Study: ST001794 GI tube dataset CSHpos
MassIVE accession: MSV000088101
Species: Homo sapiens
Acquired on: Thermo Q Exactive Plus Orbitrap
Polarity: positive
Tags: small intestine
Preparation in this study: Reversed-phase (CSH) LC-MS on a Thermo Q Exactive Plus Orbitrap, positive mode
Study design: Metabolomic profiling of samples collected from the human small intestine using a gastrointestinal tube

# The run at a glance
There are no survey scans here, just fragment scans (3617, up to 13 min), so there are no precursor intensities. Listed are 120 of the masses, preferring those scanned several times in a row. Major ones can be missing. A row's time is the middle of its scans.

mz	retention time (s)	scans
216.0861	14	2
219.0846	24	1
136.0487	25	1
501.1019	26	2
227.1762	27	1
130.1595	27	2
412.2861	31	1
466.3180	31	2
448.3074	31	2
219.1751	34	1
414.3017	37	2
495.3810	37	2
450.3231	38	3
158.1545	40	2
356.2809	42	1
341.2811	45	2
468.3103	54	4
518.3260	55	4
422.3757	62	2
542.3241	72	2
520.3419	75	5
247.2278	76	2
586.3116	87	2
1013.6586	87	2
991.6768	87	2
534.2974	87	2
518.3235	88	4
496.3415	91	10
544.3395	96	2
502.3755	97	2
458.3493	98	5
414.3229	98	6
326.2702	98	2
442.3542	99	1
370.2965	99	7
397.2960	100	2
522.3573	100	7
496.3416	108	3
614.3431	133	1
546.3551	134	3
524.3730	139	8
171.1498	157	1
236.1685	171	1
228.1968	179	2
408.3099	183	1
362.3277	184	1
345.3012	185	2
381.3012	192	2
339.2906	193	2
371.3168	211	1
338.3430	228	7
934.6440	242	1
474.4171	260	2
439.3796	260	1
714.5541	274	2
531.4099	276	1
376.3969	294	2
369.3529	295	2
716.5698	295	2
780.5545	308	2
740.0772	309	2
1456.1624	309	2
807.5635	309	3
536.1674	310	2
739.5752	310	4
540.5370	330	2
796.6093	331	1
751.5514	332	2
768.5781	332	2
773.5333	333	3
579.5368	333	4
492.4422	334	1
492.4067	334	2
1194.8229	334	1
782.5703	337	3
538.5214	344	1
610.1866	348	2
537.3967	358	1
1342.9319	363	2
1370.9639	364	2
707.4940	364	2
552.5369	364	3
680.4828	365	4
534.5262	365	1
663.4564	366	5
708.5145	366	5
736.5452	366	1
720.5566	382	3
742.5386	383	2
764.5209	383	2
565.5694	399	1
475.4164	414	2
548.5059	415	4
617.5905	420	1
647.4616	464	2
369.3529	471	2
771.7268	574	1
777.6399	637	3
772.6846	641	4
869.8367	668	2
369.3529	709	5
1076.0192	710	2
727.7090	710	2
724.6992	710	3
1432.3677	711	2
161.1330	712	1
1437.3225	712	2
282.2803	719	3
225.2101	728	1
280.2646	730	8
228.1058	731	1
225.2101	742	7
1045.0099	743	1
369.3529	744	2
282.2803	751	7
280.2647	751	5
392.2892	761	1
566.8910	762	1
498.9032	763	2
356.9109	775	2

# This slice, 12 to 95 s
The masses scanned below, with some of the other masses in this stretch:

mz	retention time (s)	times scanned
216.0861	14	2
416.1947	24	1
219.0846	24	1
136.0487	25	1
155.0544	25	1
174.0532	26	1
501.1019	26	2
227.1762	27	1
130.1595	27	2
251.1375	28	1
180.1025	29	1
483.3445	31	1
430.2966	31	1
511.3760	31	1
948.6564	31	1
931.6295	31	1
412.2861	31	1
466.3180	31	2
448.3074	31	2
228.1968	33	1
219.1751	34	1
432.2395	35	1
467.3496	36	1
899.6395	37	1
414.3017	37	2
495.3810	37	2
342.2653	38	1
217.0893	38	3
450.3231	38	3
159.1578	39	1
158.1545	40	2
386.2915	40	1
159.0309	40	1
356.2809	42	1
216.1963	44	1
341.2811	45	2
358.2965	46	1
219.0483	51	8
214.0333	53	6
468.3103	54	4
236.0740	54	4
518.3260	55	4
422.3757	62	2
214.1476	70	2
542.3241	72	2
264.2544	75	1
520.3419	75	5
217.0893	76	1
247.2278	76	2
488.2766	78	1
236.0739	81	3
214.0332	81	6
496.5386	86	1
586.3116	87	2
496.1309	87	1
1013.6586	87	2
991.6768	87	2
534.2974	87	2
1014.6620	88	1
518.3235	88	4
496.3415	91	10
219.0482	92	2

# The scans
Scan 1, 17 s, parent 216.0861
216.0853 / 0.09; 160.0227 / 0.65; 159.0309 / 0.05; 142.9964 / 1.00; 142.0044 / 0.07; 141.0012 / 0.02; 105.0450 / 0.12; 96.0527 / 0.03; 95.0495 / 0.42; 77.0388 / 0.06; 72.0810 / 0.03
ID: Losses from the precursor: C4H8 to 160.0227. Small ions: 105.0450 C6H5N2+, 95.0495 C6H7O+, 77.0388 C6H5+.

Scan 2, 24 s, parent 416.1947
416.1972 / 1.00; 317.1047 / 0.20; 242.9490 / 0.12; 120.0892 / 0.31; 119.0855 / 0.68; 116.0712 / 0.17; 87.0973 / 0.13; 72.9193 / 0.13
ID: Small ions: 119.0855 C9H11+, 116.0712 C5H10NO2+.

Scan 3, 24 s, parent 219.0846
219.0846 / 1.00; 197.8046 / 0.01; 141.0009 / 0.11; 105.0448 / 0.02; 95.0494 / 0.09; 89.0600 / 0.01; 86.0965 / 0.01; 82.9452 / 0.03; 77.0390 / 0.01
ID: Tentative composition C7H16NaO6+. This ion alone may not settle the call.

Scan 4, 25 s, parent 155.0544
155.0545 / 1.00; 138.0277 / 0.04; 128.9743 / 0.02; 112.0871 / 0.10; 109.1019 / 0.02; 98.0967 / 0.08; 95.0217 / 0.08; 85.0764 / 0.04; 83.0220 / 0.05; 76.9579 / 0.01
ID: Composition C3H8N4NaO2+; not identified further.

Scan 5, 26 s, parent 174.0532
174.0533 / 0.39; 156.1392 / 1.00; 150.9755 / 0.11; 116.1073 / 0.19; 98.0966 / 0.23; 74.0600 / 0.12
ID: Composition C8H9NNaO2+; not identified further. This ion alone may not settle the call.

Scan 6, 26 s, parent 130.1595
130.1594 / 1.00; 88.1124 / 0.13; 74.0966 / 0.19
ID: Composition C8H20N+; not identified further. Estimated probability 1.00. Likely class: Organonitrogen compounds.
Peak assignments: m/z 130.1594 C8H20N+ precursor; m/z 88.1124 C5H14N+ loss of C3H6; m/z 74.0966 C4H12N+ loss of C4H8

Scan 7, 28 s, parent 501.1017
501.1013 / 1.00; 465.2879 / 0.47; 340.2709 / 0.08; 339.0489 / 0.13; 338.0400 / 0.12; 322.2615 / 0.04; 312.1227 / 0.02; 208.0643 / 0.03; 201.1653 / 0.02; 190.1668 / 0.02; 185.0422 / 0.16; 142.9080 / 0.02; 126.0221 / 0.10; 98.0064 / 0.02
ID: Composition C22H22NaO12+; not identified further.

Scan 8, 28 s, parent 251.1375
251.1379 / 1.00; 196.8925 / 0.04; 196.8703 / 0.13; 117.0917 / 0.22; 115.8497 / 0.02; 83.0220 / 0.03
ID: C11H20N2NaO3+; most likely C11H20N2O3 as [M+Na]+. No structure assigned. This ion alone may not settle the call. Estimated probability 0.90.
Peak assignments: m/z 251.1379 C11H20N2NaO3+ precursor; m/z 117.0917 C6H13O2+ loss of C5H7N2NaO

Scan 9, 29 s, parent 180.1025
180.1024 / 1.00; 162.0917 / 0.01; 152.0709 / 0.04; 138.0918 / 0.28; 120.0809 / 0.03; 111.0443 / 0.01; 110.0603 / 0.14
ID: Likely phenacetin, CCOc1ccc(NC(C)=O)cc1 (C10H13NO2, [M+H]+). Estimated probability 0.74.
Ranked candidates for C10H13NO2 [M+H]+: phenacetin, CCOc1ccc(NC(C)=O)cc1, p=74%; none of these, p=26%
Peak assignments: m/z 180.1024 C10H14NO2+ precursor; m/z 152.0709 C8H10NO2+ loss of C2H4; m/z 138.0918 C8H12NO+ loss of C2H2O; m/z 120.0809 C8H10N+ loss of C2H4O2; m/z 110.0603 C6H8NO+ loss of C4H6O

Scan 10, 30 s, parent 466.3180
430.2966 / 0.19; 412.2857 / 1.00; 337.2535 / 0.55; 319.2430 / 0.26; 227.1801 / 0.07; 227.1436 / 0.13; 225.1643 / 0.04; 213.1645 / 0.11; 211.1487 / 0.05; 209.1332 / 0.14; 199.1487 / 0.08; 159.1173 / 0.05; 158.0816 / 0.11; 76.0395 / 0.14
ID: C26H43NO6, seen as [M+H]+. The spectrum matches glycocholic acid, CC(CCC(=O)NCC(=O)O)C1CCC2C3C(O)CC4CC(O)CCC4(C)C3CC(O)C12C (MSI level 2).
Peak assignments: m/z 430.2966 C26H40NO4+ loss of 2 H2O; m/z 412.2857 C26H38NO3+ loss of 3 H2O; m/z 337.2535 C24H33O+; m/z 319.2430 C24H31+; m/z 227.1801 C17H23+; m/z 227.1436 C16H19O+; m/z 225.1643 C17H21+; m/z 213.1645 C16H21+; m/z 211.1487 C16H19+; m/z 209.1332 C16H17+; m/z 199.1487 C15H19+; m/z 159.1173 C12H15+; m/z 158.0816 C7H12NO3+ (piece *C(C)CCC(=O)NCC(=O)O); m/z 76.0395 C2H6NO2+

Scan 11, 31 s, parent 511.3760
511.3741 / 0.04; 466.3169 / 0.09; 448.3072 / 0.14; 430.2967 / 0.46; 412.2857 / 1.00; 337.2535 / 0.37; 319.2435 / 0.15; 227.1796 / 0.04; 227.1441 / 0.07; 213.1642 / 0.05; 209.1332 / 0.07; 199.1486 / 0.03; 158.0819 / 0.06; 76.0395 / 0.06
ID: C28H51N2O6+; most likely C28H47NO6 as [M+NH4]+. No structure assigned. Estimated probability 0.84.
Peak assignments: m/z 511.3741 C28H51N2O6+ precursor; m/z 466.3169 C26H44NO6+ loss of C2H7N; m/z 448.3072 C26H42NO5+; m/z 430.2967 C26H40NO4+; m/z 412.2857 C26H38NO3+; m/z 227.1441 C16H19O+; m/z 213.1642 C16H21+; m/z 209.1332 C16H17+; m/z 158.0819 C7H12NO3+; m/z 76.0395 C2H6NO2+

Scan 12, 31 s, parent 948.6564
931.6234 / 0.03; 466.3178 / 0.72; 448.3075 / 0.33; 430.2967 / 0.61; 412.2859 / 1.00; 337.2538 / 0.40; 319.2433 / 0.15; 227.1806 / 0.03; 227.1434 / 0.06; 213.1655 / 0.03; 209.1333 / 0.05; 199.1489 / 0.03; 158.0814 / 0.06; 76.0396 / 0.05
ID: Appears at about the same time as scan 10, and the two masses fit one molecule, C26H43NO6, as [M+H]+ there and [2M+NH4]+ here. Tentatively glycocholic acid, CC(CCC(=O)NCC(=O)O)C1CCC2C3C(O)CC4CC(O)CCC4(C)C3CC(O)C12C (C26H43NO6, [2M+NH4]+). This ion alone may not settle the call. Estimated probability 0.65.
Peak assignments: m/z 466.3178 C26H44NO6+; m/z 448.3075 C26H42NO5+; m/z 430.2967 C26H40NO4+; m/z 412.2859 C26H38NO3+; m/z 337.2538 C24H33O+; m/z 319.2433 C24H31+; m/z 227.1434 C16H19O+; m/z 209.1333 C16H17+; m/z 158.0814 C7H12NO3+; m/z 76.0396 C2H6NO2+

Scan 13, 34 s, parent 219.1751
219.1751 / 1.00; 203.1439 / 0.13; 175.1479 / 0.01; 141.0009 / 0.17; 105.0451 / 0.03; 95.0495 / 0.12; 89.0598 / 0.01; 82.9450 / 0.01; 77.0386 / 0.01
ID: C15H23O+; most likely C15H22O as [M+H]+. No structure assigned. Estimated probability 0.86.
Peak assignments: m/z 219.1751 C15H23O+ precursor; m/z 203.1439 C14H19O+ loss of CH4; m/z 95.0495 C6H7O+ loss of C9H16; m/z 77.0386 C6H5+ loss of C9H18O

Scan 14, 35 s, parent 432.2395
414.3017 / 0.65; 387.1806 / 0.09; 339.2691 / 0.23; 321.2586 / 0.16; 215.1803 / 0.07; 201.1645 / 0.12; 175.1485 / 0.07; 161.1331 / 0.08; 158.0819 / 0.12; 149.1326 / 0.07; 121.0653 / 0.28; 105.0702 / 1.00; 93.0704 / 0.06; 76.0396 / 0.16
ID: C24H34NO6+; most likely C24H30O6 as [M+NH4]+. No structure assigned. A better scan would help confirm this. Estimated probability 0.92.
Peak assignments: m/z 387.1806 C22H27O6+ loss of C2H7N; m/z 215.1803 C16H23+; m/z 201.1645 C15H21+; m/z 175.1485 C13H19+; m/z 161.1331 C12H17+; m/z 158.0819 C7H12NO3+; m/z 149.1326 C11H17+; m/z 121.0653 C8H9O+; m/z 105.0702 C8H9+; m/z 93.0704 C7H9+

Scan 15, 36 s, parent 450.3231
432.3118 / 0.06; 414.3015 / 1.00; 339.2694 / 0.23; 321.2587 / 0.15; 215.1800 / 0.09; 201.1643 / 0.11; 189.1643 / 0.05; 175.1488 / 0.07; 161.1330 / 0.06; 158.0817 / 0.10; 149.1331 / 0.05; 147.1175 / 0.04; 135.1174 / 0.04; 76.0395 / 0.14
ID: Glycoursodeoxycholic acid, C26H43NO5, [M+H]+, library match (level 2). SMILES C12CC(O)CCC1(C)C1CCC3(C)C(C(C)CCC(=O)NCC(=O)O)CCC3C1C(O)C2 Ambiguous: glycodeoxycholic acid (CC(CCC(=O)NCC(=O)O)C1CCC2C3CCC4CC(O)CCC4(C)C3CC(O)C12C) fits too.
Peak assignments: m/z 432.3118 C26H42NO4+ loss of H2O; m/z 414.3015 C26H40NO3+ loss of 2 H2O; m/z 339.2694 C24H35O+; m/z 321.2587 C24H33+; m/z 215.1800 C16H23+; m/z 201.1643 C15H21+; m/z 189.1643 C14H21+; m/z 175.1488 C13H19+; m/z 161.1330 C12H17+; m/z 158.0817 C7H12NO3+; m/z 149.1331 C11H17+; m/z 147.1175 C11H15+; m/z 135.1174 C10H15+; m/z 76.0395 C2H6NO2+

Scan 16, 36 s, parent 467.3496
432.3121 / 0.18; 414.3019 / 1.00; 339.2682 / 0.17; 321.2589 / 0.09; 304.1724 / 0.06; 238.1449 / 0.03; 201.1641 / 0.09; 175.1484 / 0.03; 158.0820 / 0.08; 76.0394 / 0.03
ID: Comes out with scan 15, and together they fit one molecule, C26H43NO5, as [M+H]+ there and [M+NH4]+ here. The ion is then C26H47N2O5+.
Peak assignments: m/z 432.3121 C26H42NO4+ loss of H2O + NH3; m/z 414.3019 C26H40NO3+ loss of 2 H2O + NH3; m/z 321.2589 C24H33+; m/z 201.1641 C15H21+; m/z 158.0820 C7H12NO3+

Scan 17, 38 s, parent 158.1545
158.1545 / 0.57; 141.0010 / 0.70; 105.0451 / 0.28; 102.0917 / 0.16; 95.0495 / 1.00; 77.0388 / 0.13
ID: Tentative composition C9H20NO+. A better scan would help confirm this. Some main peaks are unassigned, so the spectrum may be mixed.

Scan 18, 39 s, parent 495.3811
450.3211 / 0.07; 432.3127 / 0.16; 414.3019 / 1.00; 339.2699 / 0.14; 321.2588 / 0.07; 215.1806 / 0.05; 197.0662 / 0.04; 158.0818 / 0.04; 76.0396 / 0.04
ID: C28H51N2O5+; most likely C28H47NO5 as [M+NH4]+. No structure assigned. Estimated probability 0.74.
Ranked candidates for C28H47NO5 [M+NH4]+: CCOC(=O)CNC(=O)CCC(C)C1CCC2C3CCC4CC(O)CCC4(C)C3CC(O)C12C, p=6%; CCOC(=O)CNC(=O)CCC(C)C1CCC2C3C(O)CC4CC(O)CCC4(C)C3CCC12C, p=6%; CCOC1CCC2(C)C(C1)CC(O)C1C2CCC2(C)C(C(C)CCC(=O)NCC(=O)O)CCC12 (in silico), p=3%; none of these, p=85%
Peak assignments: m/z 432.3127 C26H42NO4+; m/z 414.3019 C26H40NO3+; m/z 215.1806 C16H23+; m/z 76.0396 C2H6NO2+

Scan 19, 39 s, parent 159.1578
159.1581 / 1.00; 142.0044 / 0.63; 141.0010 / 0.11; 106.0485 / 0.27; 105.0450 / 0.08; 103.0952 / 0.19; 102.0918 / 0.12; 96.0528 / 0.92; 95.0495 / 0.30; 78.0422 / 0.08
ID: Tentative composition C9H20NO+. What was isolated is the M+1 isotope of that ion.

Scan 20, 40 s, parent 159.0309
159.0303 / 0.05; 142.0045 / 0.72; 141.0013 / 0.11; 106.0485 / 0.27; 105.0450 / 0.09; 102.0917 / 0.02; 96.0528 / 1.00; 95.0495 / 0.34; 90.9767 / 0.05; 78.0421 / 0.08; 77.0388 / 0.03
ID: Composition C6H8NO2S+; not identified further. What was isolated is the M+1 isotope of that ion.

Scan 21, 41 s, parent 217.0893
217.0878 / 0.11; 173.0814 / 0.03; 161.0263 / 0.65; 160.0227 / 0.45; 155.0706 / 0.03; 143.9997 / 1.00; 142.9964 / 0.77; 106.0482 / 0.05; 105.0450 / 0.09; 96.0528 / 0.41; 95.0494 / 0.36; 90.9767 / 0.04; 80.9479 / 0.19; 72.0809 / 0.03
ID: Losses from the precursor: C4H8 to 161.0263. Small ions: 95.0494 C6H7O+.

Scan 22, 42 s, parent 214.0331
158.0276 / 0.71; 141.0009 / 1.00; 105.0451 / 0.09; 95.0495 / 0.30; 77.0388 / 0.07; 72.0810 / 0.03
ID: Unassigned.

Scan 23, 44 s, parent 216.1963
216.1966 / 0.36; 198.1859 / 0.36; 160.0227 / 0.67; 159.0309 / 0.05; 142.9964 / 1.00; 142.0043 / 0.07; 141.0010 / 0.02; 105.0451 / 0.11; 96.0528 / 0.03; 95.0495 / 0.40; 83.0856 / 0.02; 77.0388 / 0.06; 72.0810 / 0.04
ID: Tentative composition C12H26NO2+. Some main peaks are unassigned, so the spectrum may be mixed.

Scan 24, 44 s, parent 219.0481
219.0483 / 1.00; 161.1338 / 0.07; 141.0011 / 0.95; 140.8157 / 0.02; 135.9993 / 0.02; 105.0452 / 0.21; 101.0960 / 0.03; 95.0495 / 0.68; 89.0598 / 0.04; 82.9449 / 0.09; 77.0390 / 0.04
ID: Likely Diphenylsulfone, O=S(=O)(c1ccccc1)c1ccccc1 (C12H10O2S, [M+H]+). Estimated probability 0.88. Likely class: Benzene and substituted derivatives.
Ranked candidates for C12H10O2S [M+H]+: Diphenylsulfone, O=S(=O)(c1ccccc1)c1ccccc1, p=88%; none of these, p=12%
Peak assignments: m/z 219.0483 C12H11O2S+ precursor; m/z 141.0011 C6H5O2S+ (piece *S(=O)(=O)c1ccccc1); m/z 95.0495 C6H7O+ loss of C6H4OS

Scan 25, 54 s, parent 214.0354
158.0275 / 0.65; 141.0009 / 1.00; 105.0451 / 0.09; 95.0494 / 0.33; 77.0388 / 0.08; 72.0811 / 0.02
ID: Unknown.

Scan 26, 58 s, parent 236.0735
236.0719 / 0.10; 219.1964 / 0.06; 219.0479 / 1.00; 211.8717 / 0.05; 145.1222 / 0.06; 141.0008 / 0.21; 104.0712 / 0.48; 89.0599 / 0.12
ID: Losses from the precursor: NH3 to 219.0479. Small ions: 104.0712 C4H10NO2+. Ranked ion formulas (unconfirmed): C9H12F2NO4+, score 0.18.

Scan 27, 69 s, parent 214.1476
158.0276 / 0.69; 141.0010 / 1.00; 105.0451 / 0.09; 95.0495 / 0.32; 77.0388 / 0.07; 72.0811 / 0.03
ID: Unassigned.

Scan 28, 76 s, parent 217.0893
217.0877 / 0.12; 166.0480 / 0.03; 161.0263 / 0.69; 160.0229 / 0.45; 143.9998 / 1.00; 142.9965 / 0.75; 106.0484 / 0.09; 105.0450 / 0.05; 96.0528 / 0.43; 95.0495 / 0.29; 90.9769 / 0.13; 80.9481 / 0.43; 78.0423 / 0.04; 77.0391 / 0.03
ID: Losses from the precursor: C4H8 to 161.0263. Small ions: 95.0495 C6H7O+.

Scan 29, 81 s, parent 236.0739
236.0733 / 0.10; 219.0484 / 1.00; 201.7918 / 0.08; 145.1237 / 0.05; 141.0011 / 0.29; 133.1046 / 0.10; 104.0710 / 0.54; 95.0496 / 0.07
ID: Losses from the precursor: NH3 to 219.0484. Small ions: 104.0710 C4H10NO2+, 95.0496 C6H7O+.

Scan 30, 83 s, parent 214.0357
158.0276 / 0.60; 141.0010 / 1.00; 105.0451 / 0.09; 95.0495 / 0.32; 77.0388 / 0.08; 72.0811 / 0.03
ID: Unknown.

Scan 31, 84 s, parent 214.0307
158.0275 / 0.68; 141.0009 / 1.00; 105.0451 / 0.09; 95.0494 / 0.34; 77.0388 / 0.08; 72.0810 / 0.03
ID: Ranked ion formulas (unconfirmed): C7H13KNO2S+, score 0.20.

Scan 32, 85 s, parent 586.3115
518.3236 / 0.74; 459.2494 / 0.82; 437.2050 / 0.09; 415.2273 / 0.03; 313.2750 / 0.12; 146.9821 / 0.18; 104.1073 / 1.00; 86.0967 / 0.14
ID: Small ions: 104.1073 C5H14NO+, 86.0967 C5H12N+.

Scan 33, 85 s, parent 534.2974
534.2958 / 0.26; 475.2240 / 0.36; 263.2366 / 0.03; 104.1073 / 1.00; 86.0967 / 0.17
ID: Probably LPC 16:0, C24H50NO7P, as [M+K]+. Estimated probability 0.82.
Peak assignments: m/z 534.2958 C24H50KNO7P+ precursor; m/z 475.2240 C21H41KO7P+ loss of C3H9N; m/z 104.1073 C5H14NO+; m/z 86.0967 C5H12N+

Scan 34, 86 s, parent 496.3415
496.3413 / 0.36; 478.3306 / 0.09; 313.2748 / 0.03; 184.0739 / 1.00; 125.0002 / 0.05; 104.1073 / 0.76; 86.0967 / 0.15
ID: Elutes with scan 33, and together they fit one molecule, C24H50NO7P, as [M+K]+ there and [M+H]+ here. [M+H]+ of LPC 16:0, C24H50NO7P (rule-based lipid annotation).
Peak assignments: m/z 496.3413 C24H51NO7P+ precursor; m/z 478.3306 C24H49NO6P+ loss of H2O; m/z 184.0739 C5H15NO4P+; m/z 125.0002 C2H6O4P+; m/z 104.1073 C5H14NO+; m/z 86.0967 C5H12N+

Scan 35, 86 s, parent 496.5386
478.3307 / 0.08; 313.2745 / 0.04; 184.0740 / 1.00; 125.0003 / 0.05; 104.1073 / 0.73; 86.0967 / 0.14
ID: Small ions: 104.1073 C5H14NO+, 86.0967 C5H12N+.

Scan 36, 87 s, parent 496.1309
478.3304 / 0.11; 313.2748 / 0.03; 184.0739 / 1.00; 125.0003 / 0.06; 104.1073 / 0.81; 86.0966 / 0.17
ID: Small ions: 104.1073 C5H14NO+, 86.0966 C5H12N+. Ranked ion formulas (unconfirmed): C24H28Cl2NO6+, score 0.14.

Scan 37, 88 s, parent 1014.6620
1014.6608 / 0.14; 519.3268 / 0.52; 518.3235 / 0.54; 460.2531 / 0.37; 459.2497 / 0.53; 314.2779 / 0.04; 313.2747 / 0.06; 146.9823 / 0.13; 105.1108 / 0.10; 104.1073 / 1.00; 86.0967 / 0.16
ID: Composition C48H100N2NaO14P2+; not identified further. What was isolated is the M+1 isotope of that ion. Estimated probability 0.97.

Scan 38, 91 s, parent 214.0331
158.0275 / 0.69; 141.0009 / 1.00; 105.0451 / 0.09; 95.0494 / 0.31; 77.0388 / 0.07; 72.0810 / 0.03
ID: Unknown.

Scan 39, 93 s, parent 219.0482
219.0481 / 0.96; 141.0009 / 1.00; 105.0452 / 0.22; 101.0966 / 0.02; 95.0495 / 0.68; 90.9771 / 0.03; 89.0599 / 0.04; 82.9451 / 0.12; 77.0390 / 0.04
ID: Likely Diphenylsulfone, O=S(=O)(c1ccccc1)c1ccccc1 (C12H10O2S, [M+H]+). Estimated probability 0.89.
Ranked candidates for C12H10O2S [M+H]+: Diphenylsulfone, O=S(=O)(c1ccccc1)c1ccccc1, p=89%; none of these, p=11%
Peak assignments: m/z 219.0481 C12H11O2S+ precursor; m/z 141.0009 C6H5O2S+ (piece *S(=O)(=O)c1ccccc1); m/z 95.0495 C6H7O+ loss of C6H4OS

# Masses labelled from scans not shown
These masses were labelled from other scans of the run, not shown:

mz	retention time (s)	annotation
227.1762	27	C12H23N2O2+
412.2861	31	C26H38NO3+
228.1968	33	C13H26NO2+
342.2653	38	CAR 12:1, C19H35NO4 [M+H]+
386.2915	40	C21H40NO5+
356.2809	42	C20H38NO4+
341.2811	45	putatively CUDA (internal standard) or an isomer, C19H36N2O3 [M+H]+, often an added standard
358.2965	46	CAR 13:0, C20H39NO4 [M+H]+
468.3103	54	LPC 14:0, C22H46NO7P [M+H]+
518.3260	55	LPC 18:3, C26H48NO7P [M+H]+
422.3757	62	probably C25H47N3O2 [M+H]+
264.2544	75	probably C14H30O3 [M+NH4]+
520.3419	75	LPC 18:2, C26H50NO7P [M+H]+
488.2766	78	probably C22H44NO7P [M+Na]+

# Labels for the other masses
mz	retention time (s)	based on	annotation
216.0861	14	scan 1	unknown
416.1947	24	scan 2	unknown
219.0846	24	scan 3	tentatively C7H16NaO6+
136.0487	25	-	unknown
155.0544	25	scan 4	probably C3H8N4NaO2+
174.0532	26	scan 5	probably C8H9NNaO2+
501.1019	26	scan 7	probably C22H22NaO12+
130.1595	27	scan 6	C8H20N+
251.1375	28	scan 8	probably C11H20N2O3 [M+Na]+
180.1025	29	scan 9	likely phenacetin, C10H13NO2 [M+H]+
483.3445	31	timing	probably [M+NH4]+ of the molecule that gives 466.3180 (putatively glycocholic acid)
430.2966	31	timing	probably [M+H-2H2O]+ of the molecule that gives 466.3180 (putatively glycocholic acid)
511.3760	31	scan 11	probably C28H47NO6 [M+NH4]+
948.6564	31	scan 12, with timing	probably [2M+NH4]+ of the molecule that gives 466.3180 (putatively glycocholic acid)
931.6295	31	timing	probably [2M+H]+ of the molecule that gives 466.3180 (putatively glycocholic acid)
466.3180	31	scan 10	putatively glycocholic acid, C26H43NO6 [M+H]+
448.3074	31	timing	probably [M+H-H2O]+ of the molecule that gives 466.3180 (putatively glycocholic acid)
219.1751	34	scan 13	probably C15H22O [M+H]+
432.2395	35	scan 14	probably C24H30O6 [M+NH4]+
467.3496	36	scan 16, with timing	probably [M+NH4]+ of the molecule that gives 450.3231 (putatively Glycoursodeoxycholic acid or an isomer)
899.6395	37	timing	probably [2M+H]+ of the molecule that gives 450.3231 (putatively Glycoursodeoxycholic acid or an isomer)
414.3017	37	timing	probably [M+H-2H2O]+ of the molecule that gives 450.3231 (putatively Glycoursodeoxycholic acid or an isomer)
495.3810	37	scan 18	probably C28H47NO5 [M+NH4]+
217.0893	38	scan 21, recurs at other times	unknown (perhaps background, or a peak's tail)
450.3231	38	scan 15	putatively Glycoursodeoxycholic acid or an isomer, C26H43NO5 [M+H]+
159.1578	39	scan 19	perhaps an isotope peak of C9H20NO+
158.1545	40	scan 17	tentatively C9H20NO+ (the spectrum may be mixed)
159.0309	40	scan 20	perhaps an isotope peak of C6H8NO2S+
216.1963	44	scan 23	tentatively C12H26NO2+ (the spectrum may be mixed)
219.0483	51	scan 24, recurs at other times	likely Diphenylsulfone, C12H10O2S [M+H]+, usually a lab contaminant (perhaps background, or a peak's tail)
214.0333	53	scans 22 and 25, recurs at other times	unknown (perhaps background, or a peak's tail)
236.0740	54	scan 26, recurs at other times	unknown (perhaps background, or a peak's tail)
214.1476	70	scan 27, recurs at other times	unknown (perhaps background, or a peak's tail)
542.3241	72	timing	probably [M+Na]+ of the molecule that gives 520.3419 (LPC 18:2)
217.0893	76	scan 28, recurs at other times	unknown (perhaps background, or a peak's tail)
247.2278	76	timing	probably [M+H]+ of the molecule that gives 264.2544 (C14H30O3)
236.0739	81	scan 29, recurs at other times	unknown (perhaps background, or a peak's tail)
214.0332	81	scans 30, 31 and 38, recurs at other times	unknown (perhaps background, or a peak's tail)
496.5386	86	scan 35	unknown
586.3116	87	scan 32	unknown
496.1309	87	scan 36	unknown
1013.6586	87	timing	probably [2M+Na]+ of the molecule that gives 496.3415 (LPC 16:0)
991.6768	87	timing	probably [2M+H]+ of the molecule that gives 496.3415 (LPC 16:0)
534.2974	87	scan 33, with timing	probably [M+K]+ of the molecule that gives 496.3415 (LPC 16:0)
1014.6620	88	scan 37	perhaps an isotope peak of C48H100N2NaO14P2+
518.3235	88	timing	probably [M+Na]+ of the molecule that gives 496.3415 (LPC 16:0)
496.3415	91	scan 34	LPC 16:0, C24H50NO7P [M+H]+
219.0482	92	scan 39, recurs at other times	likely Diphenylsulfone, C12H10O2S [M+H]+, usually a lab contaminant (perhaps background, or a peak's tail)

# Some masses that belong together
- At 31 s, 6 masses probably come from one molecule, putatively glycocholic acid (C26H43NO6): 466.3180 [M+H]+, 483.3445 [M+NH4]+, 448.3074 [M+H-H2O]+, 430.2966 [M+H-2H2O]+, 931.6295 [2M+H]+ and 948.6564 [2M+NH4]+.
- At 38 s, 4 masses probably come from one molecule, putatively Glycoursodeoxycholic acid or an isomer (C26H43NO5): 450.3231 [M+H]+, 467.3496 [M+NH4]+, 414.3017 [M+H-2H2O]+ and 899.6395 [2M+H]+.
- At 75 s, 2 masses probably come from one molecule, C14H30O3: 264.2544 [M+NH4]+ and 247.2278 [M+H]+.
- At 75 s, 2 masses probably come from one molecule, LPC 18:2 (C26H50NO7P): 520.3419 [M+H]+ and 542.3241 [M+Na]+.
- At 91 s, 5 masses probably come from one molecule, LPC 16:0 (C24H50NO7P): 496.3415 [M+H]+, 518.3235 [M+Na]+, 534.2974 [M+K]+, 991.6768 [2M+H]+ and 1013.6586 [2M+Na]+.